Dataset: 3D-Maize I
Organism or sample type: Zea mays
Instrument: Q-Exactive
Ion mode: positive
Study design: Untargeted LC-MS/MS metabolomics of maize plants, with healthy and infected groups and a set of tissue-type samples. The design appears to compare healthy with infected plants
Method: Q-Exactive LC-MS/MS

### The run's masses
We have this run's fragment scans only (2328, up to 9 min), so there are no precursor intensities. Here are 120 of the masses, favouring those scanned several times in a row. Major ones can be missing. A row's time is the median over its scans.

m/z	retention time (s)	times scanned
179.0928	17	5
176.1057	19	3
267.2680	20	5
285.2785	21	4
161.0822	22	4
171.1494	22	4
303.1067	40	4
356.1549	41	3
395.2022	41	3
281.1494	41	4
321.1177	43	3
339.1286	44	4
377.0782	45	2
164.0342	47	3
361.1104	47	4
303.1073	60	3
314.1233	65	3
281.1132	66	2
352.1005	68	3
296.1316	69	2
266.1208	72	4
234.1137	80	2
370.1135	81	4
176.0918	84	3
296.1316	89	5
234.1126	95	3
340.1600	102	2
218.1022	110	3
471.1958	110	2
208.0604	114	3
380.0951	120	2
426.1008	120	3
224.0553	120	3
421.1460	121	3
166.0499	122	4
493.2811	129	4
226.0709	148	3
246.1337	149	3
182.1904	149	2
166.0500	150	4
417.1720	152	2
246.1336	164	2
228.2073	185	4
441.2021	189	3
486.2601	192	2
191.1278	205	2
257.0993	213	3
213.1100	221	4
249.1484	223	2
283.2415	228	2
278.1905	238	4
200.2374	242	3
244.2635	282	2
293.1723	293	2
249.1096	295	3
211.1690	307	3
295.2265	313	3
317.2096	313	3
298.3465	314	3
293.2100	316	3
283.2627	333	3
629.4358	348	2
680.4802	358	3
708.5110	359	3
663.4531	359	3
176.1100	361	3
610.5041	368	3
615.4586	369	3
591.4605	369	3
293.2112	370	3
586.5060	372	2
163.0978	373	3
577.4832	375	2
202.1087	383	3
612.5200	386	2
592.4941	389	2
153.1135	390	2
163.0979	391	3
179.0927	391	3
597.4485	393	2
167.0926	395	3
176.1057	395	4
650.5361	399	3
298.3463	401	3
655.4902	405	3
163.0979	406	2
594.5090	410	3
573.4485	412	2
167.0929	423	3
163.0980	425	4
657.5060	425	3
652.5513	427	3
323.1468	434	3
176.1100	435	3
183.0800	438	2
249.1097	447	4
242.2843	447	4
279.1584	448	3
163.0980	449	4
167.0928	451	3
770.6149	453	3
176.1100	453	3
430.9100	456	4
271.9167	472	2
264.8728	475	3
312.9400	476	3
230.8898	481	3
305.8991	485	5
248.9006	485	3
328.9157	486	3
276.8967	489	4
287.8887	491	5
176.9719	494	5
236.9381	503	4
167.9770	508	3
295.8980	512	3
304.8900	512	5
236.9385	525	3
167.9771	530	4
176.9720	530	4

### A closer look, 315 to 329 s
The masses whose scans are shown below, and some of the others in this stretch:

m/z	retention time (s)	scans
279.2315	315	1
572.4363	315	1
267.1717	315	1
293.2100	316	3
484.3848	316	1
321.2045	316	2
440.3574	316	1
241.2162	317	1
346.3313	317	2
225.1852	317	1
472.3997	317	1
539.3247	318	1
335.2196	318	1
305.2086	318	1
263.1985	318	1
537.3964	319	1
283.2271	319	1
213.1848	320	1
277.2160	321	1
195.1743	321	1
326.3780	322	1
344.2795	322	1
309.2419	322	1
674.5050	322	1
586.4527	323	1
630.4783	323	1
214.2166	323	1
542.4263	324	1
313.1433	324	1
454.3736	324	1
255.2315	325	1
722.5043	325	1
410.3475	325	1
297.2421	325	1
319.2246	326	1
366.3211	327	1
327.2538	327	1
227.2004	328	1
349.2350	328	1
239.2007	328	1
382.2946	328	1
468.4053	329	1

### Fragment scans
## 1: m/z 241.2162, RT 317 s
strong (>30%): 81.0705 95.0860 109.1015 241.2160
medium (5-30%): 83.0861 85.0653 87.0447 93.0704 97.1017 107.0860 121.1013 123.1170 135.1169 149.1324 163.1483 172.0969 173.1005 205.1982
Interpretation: C15H29O2+; most likely C15H28O2 as [M+H]+. No structure assigned.
Peaks: m/z 241.2160 C15H29O2+ precursor; m/z 163.1483 C12H19+; m/z 123.1170 C9H15+; m/z 121.1013 C9H13+; m/z 109.1015 C8H13+; m/z 107.0860 C8H11+; m/z 97.1017 C7H13+; m/z 95.0860 C7H11+; m/z 93.0704 C7H9+; m/z 87.0447 C4H7O2+; m/z 85.0653 C5H9O+; m/z 83.0861 C6H11+; m/z 81.0705 C6H9+

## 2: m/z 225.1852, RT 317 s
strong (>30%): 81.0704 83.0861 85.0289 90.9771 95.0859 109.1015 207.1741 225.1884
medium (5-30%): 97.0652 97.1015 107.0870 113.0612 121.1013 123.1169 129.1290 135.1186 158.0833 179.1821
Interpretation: Losses from the precursor: H2O to 207.1741. By mass alone: 123.1169 C9H15+, 121.1013 C9H13+, 109.1015 C8H13+, 97.1015 C7H13+, 97.0652 C6H9O+, 95.0859 C7H11+, 85.0289 C4H5O2+, 83.0861 C6H11+, 81.0704 C6H9+.

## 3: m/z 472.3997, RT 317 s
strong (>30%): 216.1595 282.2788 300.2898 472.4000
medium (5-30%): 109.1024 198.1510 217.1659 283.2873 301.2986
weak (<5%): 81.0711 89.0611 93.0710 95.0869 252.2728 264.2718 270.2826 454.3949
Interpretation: A weak lead: Cer 27:1;O4, C27H53NO5, [M+H]+.
Peaks: m/z 472.4000 C27H54NO5+ precursor; m/z 300.2898 C18H38NO2+; m/z 282.2788 C18H36NO+; m/z 216.1595 C11H22NO3+; m/z 109.1024 C8H13+; m/z 93.0710 C7H9+; m/z 81.0711 C6H9+

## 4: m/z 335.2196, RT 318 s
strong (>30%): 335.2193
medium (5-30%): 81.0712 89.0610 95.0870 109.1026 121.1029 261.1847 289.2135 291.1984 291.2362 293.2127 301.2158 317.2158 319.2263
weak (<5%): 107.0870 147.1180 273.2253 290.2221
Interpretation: Ion formula probably C18H32NaO4+.

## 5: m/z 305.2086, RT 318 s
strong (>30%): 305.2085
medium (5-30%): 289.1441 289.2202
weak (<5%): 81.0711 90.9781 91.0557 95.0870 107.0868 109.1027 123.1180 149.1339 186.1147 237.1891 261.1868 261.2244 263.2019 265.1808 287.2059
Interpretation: Ion formula probably C17H30NaO3+. This ion alone may not settle the call.

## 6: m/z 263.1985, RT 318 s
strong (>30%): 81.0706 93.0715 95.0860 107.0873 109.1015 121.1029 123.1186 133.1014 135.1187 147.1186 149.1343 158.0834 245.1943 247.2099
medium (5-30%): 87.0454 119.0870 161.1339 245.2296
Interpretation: Comes out with scan 1, and the two masses fit one molecule, C15H28O2, as [M+H]+ there and [M+Na]+ here. Going by this scan only: By mass alone: 109.1015 C8H13+, 95.0860 C7H11+, 81.0706 C6H9+.

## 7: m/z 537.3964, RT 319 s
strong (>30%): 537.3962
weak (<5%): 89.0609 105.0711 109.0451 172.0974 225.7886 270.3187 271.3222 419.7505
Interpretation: Ion formula probably C35H53O4+. A better scan would help confirm this.

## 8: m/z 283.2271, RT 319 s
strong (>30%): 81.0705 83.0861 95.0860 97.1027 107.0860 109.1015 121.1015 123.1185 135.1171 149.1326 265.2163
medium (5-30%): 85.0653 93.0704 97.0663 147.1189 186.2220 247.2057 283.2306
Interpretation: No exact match. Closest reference: FA 16:1 ([M+H]+ 255.2319), shifted by +27.9949 (+CO). 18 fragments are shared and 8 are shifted. Ion C17H31O3+, neutral C17H30O3. Treat the relationship as a lead only.
Peaks: m/z 283.2306 C17H31O3+ precursor; m/z 265.2163 C17H29O2+ (H2O lost); m/z 247.2057 C17H27O+ (2 H2O lost); m/z 149.1326 C11H17+; m/z 135.1171 C10H15+; m/z 121.1015 C9H13+; m/z 109.1015 C8H13+; m/z 107.0860 C8H11+; m/z 95.0860 C7H11+; m/z 93.0704 C7H9+; m/z 85.0653 C5H9O+; m/z 83.0861 C6H11+; m/z 81.0705 C6H9+

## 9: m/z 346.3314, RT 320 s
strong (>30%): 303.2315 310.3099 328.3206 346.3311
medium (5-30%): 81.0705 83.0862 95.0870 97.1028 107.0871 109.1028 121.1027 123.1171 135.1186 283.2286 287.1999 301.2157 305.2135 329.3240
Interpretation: The ion is C20H44NO3+.

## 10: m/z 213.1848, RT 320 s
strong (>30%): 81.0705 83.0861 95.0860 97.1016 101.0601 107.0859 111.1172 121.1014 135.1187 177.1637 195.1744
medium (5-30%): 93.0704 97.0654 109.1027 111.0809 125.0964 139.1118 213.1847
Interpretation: Tentatively delta-Tridecalactone, CCCCCCCCC1CCCC(=O)O1 or a related isomer (C13H24O2, [M+H]+). Class: Lactones.
Peaks: m/z 213.1847 C13H25O2+ precursor; m/z 195.1744 C13H23O+ (H2O lost); m/z 177.1637 C13H21+ (2 H2O lost); m/z 139.1118 C9H15O+ (C4H10O lost); m/z 125.0964 C8H13O+ (C5H12O lost); m/z 111.1172 C8H15+; m/z 111.0809 C7H11O+; m/z 107.0859 C8H11+; m/z 101.0601 C5H9O2+; m/z 97.1016 C7H13+; m/z 97.0654 C6H9O+; m/z 95.0860 C7H11+; m/z 93.0704 C7H9+; m/z 83.0861 C6H11+; m/z 81.0705 C6H9+

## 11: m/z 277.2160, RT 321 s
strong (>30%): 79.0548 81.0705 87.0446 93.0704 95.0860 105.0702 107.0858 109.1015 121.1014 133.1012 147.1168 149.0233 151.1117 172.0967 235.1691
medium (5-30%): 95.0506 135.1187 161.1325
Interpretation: Losses from the precursor: C3H6 to 235.1691. By mass alone: 161.1325 C12H17+, 147.1168 C11H15+, 133.1012 C10H13+, 121.1014 C9H13+, 109.1015 C8H13+, 107.0858 C8H11+, 105.0702 C8H9+, 95.0860 C7H11+, 93.0704 C7H9+, 87.0446 C4H7O2+, 81.0705 C6H9+, 79.0548 C6H7+.

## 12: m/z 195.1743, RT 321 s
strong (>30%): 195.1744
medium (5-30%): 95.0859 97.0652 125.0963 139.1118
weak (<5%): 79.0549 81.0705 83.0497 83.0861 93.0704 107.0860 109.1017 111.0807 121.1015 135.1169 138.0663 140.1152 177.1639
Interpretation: Elutes with scan 10, and the two masses fit one molecule, C13H24O2, as [M+H]+ there and [M+H-H2O]+ here. That would make the ion C13H23O+.
Peaks: m/z 195.1744 C13H23O+ precursor; m/z 177.1639 C13H21+ (H2O lost); m/z 139.1118 C9H15O+ (C4H8 lost); m/z 135.1169 C10H15+ (C3H8O lost); m/z 125.0963 C8H13O+ (C5H10 lost); m/z 121.1015 C9H13+ (C4H10O lost); m/z 111.0807 C7H11O+ (C6H12 lost); m/z 109.1017 C8H13+ (C5H10O lost); m/z 107.0860 C8H11+ (C5H12O lost); m/z 97.0652 C6H9O+ (C7H14 lost); m/z 95.0859 C7H11+; m/z 93.0704 C7H9+; m/z 83.0861 C6H11+; m/z 83.0497 C5H7O+; m/z 81.0705 C6H9+; m/z 79.0549 C6H7+

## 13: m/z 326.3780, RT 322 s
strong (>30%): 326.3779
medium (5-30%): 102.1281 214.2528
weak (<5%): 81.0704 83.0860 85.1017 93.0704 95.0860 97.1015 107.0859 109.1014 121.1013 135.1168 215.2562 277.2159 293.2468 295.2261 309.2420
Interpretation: The ion is C22H48N+.
Peaks: m/z 326.3779 C22H48N+ precursor; m/z 214.2528 C14H32N+; m/z 102.1281 C6H16N+; m/z 97.1015 C7H13+; m/z 85.1017 C6H13+; m/z 83.0860 C6H11+

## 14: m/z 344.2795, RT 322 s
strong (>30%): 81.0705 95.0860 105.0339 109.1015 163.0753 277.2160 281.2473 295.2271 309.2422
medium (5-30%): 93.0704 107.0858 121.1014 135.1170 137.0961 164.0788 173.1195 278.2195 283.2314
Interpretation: The ion is C19H38NO4+. Class: Fatty Acyls.
Peaks: m/z 309.2422 C19H33O3+ (H2O + NH3 lost); m/z 295.2271 C18H31O3+; m/z 281.2473 C18H33O2+ (CH5NO2 lost); m/z 277.2160 C18H29O2+; m/z 173.1195 C12H15N+•; m/z 163.0753 C10H11O2+; m/z 137.0961 C9H13O+; m/z 135.1170 C10H15+; m/z 121.1014 C9H13+; m/z 109.1015 C8H13+; m/z 107.0858 C8H11+; m/z 105.0339 C7H5O+; m/z 95.0860 C7H11+; m/z 93.0704 C7H9+; m/z 81.0705 C6H9+

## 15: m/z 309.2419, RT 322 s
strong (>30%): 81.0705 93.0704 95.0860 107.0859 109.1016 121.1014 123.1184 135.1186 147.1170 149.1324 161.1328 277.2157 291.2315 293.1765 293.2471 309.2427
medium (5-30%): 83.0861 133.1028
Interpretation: The ion is C19H33O3+.

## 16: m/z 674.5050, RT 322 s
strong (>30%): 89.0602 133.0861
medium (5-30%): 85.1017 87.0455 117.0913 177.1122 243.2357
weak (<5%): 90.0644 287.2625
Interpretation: Tentatively CCCCCCCCCCCOCCOCCOCCOCCOCCOCCOCCOCCOCCOCCOCCO or a related isomer (C33H68O12, [M+NH4]+).
Peaks: m/z 177.1122 C8H17O4+; m/z 133.0861 C6H13O3+; m/z 117.0913 C6H13O2+; m/z 89.0602 C4H9O2+; m/z 85.1017 C6H13+

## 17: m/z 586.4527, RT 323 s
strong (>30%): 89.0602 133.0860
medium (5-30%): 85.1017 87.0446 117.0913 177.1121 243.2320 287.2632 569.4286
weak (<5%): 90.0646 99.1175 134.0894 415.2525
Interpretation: Tentatively CCCCCCCCCCCOCCOCCOCCOCCOCCOCCOCCOCCOCCO or a related isomer (C29H60O10, [M+NH4]+). Class: Organooxygen compounds.
Peaks: m/z 569.4286 C29H61O10+ (NH3 lost); m/z 243.2320 C15H31O2+; m/z 177.1121 C8H17O4+; m/z 133.0860 C6H13O3+; m/z 117.0913 C6H13O2+; m/z 99.1175 C7H15+; m/z 89.0602 C4H9O2+; m/z 87.0446 C4H7O2+; m/z 85.1017 C6H13+

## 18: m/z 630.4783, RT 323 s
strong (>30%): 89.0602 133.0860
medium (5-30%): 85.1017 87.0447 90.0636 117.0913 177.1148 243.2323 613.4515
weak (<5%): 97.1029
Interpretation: The ion is C31H68NO11+.
Peaks: m/z 613.4515 C31H65O11+ (NH3 lost); m/z 243.2323 C15H31O2+; m/z 177.1148 C11H15NO+•; m/z 133.0860 C6H13O3+; m/z 117.0913 C6H13O2+; m/z 89.0602 C4H9O2+; m/z 87.0447 C4H7O2+; m/z 85.1017 C6H13+

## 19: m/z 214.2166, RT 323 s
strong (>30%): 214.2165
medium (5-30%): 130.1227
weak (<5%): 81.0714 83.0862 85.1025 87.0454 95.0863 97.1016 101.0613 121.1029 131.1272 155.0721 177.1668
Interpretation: C13H28NO+; most likely C13H27NO as [M+H]+. No structure assigned.
Peaks: m/z 214.2165 C13H28NO+ precursor; m/z 130.1227 C7H16NO+ (C6H12 lost); m/z 97.1016 C7H13+; m/z 95.0863 C7H11+; m/z 83.0862 C6H11+

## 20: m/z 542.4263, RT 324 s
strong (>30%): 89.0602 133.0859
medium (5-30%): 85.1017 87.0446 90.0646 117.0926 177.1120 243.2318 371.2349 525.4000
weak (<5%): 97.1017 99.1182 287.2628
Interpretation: Tentatively CCCCCCCCCCCOCCOCCOCCOCCOCCOCCOCCOCCO or a related isomer (C27H56O9, [M+NH4]+). Class: Organooxygen compounds.
Peaks: m/z 525.4000 C27H57O9+ (NH3 lost); m/z 243.2318 C15H31O2+; m/z 177.1120 C8H17O4+; m/z 133.0859 C6H13O3+; m/z 97.1017 C7H13+; m/z 89.0602 C4H9O2+; m/z 87.0446 C4H7O2+; m/z 85.1017 C6H13+

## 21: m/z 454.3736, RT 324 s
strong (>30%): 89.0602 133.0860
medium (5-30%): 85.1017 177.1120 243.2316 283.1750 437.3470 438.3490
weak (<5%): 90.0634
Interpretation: Tentatively CCCCCCCCCCCOCCOCCOCCOCCOCCOCCO or a related isomer (C23H48O7, [M+NH4]+). Class: Organooxygen compounds.
Peaks: m/z 437.3470 C23H49O7+ (NH3 lost); m/z 283.1750 C12H27O7+; m/z 243.2316 C15H31O2+; m/z 177.1120 C8H17O4+; m/z 133.0860 C6H13O3+; m/z 89.0602 C4H9O2+; m/z 85.1017 C6H13+

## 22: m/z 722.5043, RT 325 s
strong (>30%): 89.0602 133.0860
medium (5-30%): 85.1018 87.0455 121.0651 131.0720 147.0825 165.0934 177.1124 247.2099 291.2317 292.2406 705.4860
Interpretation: Tentatively CCCCCCCCCc1ccc(OCCOCCOCCOCCOCCOCCOCCOCCOCCOCCOCCO)cc1 or a related isomer (C37H68O12, [M+NH4]+). Class: Phenol ethers.
Peaks: m/z 291.2317 C19H31O2+; m/z 177.1124 C8H17O4+; m/z 133.0860 C6H13O3+; m/z 121.0651 C8H9O+; m/z 89.0602 C4H9O2+; m/z 85.1018 C6H13+
Chance of each structure for C37H68O12 [M+NH4]+: CCCCCCCCCc1ccc(OCCOCCOCCOCCOCCOCCOCCOCCOCCOCCOCCO)cc1: 37%; CCCCCCC(C)(C)c1ccc(OCCOCCOCCOCCOCCOCCOCCOCCOCCOCCOCCO)cc1: 11%; CCC(C)CCC(CC)c1ccc(OCCOCCOCCOCCOCCOCCOCCOCCOCCOCCOCCO)cc1: 6%; none of these: 46%

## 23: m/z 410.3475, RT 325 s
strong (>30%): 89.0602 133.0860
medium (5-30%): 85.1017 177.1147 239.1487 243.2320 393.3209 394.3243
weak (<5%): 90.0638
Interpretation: Tentatively 2-[2-[2-[2-(2-undecoxyethoxy)ethoxy]ethoxy]ethoxy]ethanol, CCCCCCCCCCCOCCOCCOCCOCCOCCO or a related isomer (C21H44O6, [M+NH4]+). Class: Organooxygen compounds.
Peaks: m/z 393.3209 C21H45O6+ (NH3 lost); m/z 239.1487 C10H23O6+; m/z 85.1017 C6H13+

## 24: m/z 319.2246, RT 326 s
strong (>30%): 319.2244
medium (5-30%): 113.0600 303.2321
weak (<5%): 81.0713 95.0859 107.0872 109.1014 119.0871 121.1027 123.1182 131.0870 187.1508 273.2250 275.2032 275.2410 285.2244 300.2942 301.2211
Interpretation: Ion formula probably C18H32NaO3+.

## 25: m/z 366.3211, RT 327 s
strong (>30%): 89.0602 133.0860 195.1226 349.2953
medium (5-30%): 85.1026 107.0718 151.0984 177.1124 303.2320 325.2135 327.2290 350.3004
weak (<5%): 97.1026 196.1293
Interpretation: C19H44NO5+; most likely C19H40O5 as [M+NH4]+. No structure assigned. A better scan would help confirm this.
Peaks: m/z 349.2953 C19H41O5+ (NH3 lost); m/z 195.1226 C8H19O5+
Chance of each structure for C19H40O5 [M+NH4]+: 2-[2-[2-(2-undecoxyethoxy)ethoxy]ethoxy]ethanol, CCCCCCCCCCCOCCOCCOCCOCCO: 28%; none of these: 72%

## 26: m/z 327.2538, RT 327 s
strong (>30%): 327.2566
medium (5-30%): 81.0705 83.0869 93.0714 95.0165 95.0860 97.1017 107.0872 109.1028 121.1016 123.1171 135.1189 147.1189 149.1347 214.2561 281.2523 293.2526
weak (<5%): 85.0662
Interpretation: By mass alone: 123.1171 C9H15+, 121.1016 C9H13+, 97.1017 C7H13+, 95.0860 C7H11+, 81.0705 C6H9+.

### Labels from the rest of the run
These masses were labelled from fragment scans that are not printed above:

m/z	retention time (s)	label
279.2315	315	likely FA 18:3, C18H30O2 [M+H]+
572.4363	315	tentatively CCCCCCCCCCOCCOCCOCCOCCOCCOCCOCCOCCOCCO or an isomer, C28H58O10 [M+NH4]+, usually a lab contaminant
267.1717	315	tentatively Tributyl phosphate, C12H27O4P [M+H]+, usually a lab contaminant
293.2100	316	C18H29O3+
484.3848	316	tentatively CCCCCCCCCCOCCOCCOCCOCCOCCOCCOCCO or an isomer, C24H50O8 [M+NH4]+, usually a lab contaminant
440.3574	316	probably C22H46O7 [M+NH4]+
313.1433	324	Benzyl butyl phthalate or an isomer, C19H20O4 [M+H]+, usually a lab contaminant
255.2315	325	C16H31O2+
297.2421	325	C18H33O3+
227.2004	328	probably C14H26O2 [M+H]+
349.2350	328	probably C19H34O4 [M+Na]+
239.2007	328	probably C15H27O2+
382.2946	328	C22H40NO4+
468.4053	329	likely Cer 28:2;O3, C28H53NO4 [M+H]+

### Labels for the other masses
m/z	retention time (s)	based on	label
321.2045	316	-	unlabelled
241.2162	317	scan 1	probably C15H28O2 [M+H]+
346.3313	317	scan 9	probably C20H44NO3+
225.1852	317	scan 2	unlabelled
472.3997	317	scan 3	tentatively Cer 27:1;O4, C27H53NO5 [M+H]+
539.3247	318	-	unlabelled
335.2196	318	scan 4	tentatively C18H32NaO4+
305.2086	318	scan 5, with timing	probably [M+Na]+ of the molecule that gives 283.2271 (C17H30O3)
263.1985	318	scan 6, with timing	probably [M+Na]+ of the molecule that gives 241.2162 (C15H28O2)
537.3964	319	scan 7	tentatively C35H53O4+
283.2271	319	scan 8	probably C17H30O3 [M+H]+
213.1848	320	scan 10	tentatively delta-Tridecalactone or an isomer, C13H24O2 [M+H]+
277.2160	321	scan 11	unlabelled
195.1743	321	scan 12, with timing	probably [M+H-H2O]+ of the molecule that gives 213.1848 (tentatively delta-Tridecalactone or an isomer)
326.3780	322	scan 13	C22H48N+
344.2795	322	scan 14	C19H38NO4+
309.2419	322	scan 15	probably C19H33O3+
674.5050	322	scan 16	tentatively CCCCCCCCCCCOCCOCCOCCOCCOCCOCCOCCOCCOCCOCCOCCO or an isomer, C33H68O12 [M+NH4]+, usually a lab contaminant
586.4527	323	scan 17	tentatively CCCCCCCCCCCOCCOCCOCCOCCOCCOCCOCCOCCOCCO or an isomer, C29H60O10 [M+NH4]+, usually a lab contaminant
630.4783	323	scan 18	C31H68NO11+
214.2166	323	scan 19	probably C13H27NO [M+H]+
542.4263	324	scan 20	tentatively CCCCCCCCCCCOCCOCCOCCOCCOCCOCCOCCOCCO or an isomer, C27H56O9 [M+NH4]+, usually a lab contaminant
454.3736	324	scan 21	tentatively CCCCCCCCCCCOCCOCCOCCOCCOCCOCCO or an isomer, C23H48O7 [M+NH4]+, usually a lab contaminant
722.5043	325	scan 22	tentatively CCCCCCCCCc1ccc(OCCOCCOCCOCCOCCOCCOCCOCCOCCOCCOCCO)cc1 or an isomer, C37H68O12 [M+NH4]+, usually a lab contaminant
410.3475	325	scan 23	tentatively 2-[2-[2-[2-(2-undecoxyethoxy)ethoxy]ethoxy]ethoxy]ethanol or an isomer, C21H44O6 [M+NH4]+, usually a lab contaminant
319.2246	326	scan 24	tentatively C18H32NaO3+
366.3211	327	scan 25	probably C19H40O5 [M+NH4]+
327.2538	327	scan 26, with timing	probably [M+H]+ of the molecule that gives 349.2350 (C19H34O4)

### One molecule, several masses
- At 317 s, 2 masses probably come from one molecule, C15H28O2: 241.2162 [M+H]+ and 263.1985 [M+Na]+.
- At 319 s, 2 masses probably come from one molecule, C17H30O3: 283.2271 [M+H]+ and 305.2086 [M+Na]+.
- At 320 s, 2 masses probably come from one molecule, tentatively delta-Tridecalactone or an isomer (C13H24O2): 213.1848 [M+H]+ and 195.1743 [M+H-H2O]+.
- At 328 s, 2 masses probably come from one molecule, C19H34O4: 349.2350 [M+Na]+ and 327.2538 [M+H]+.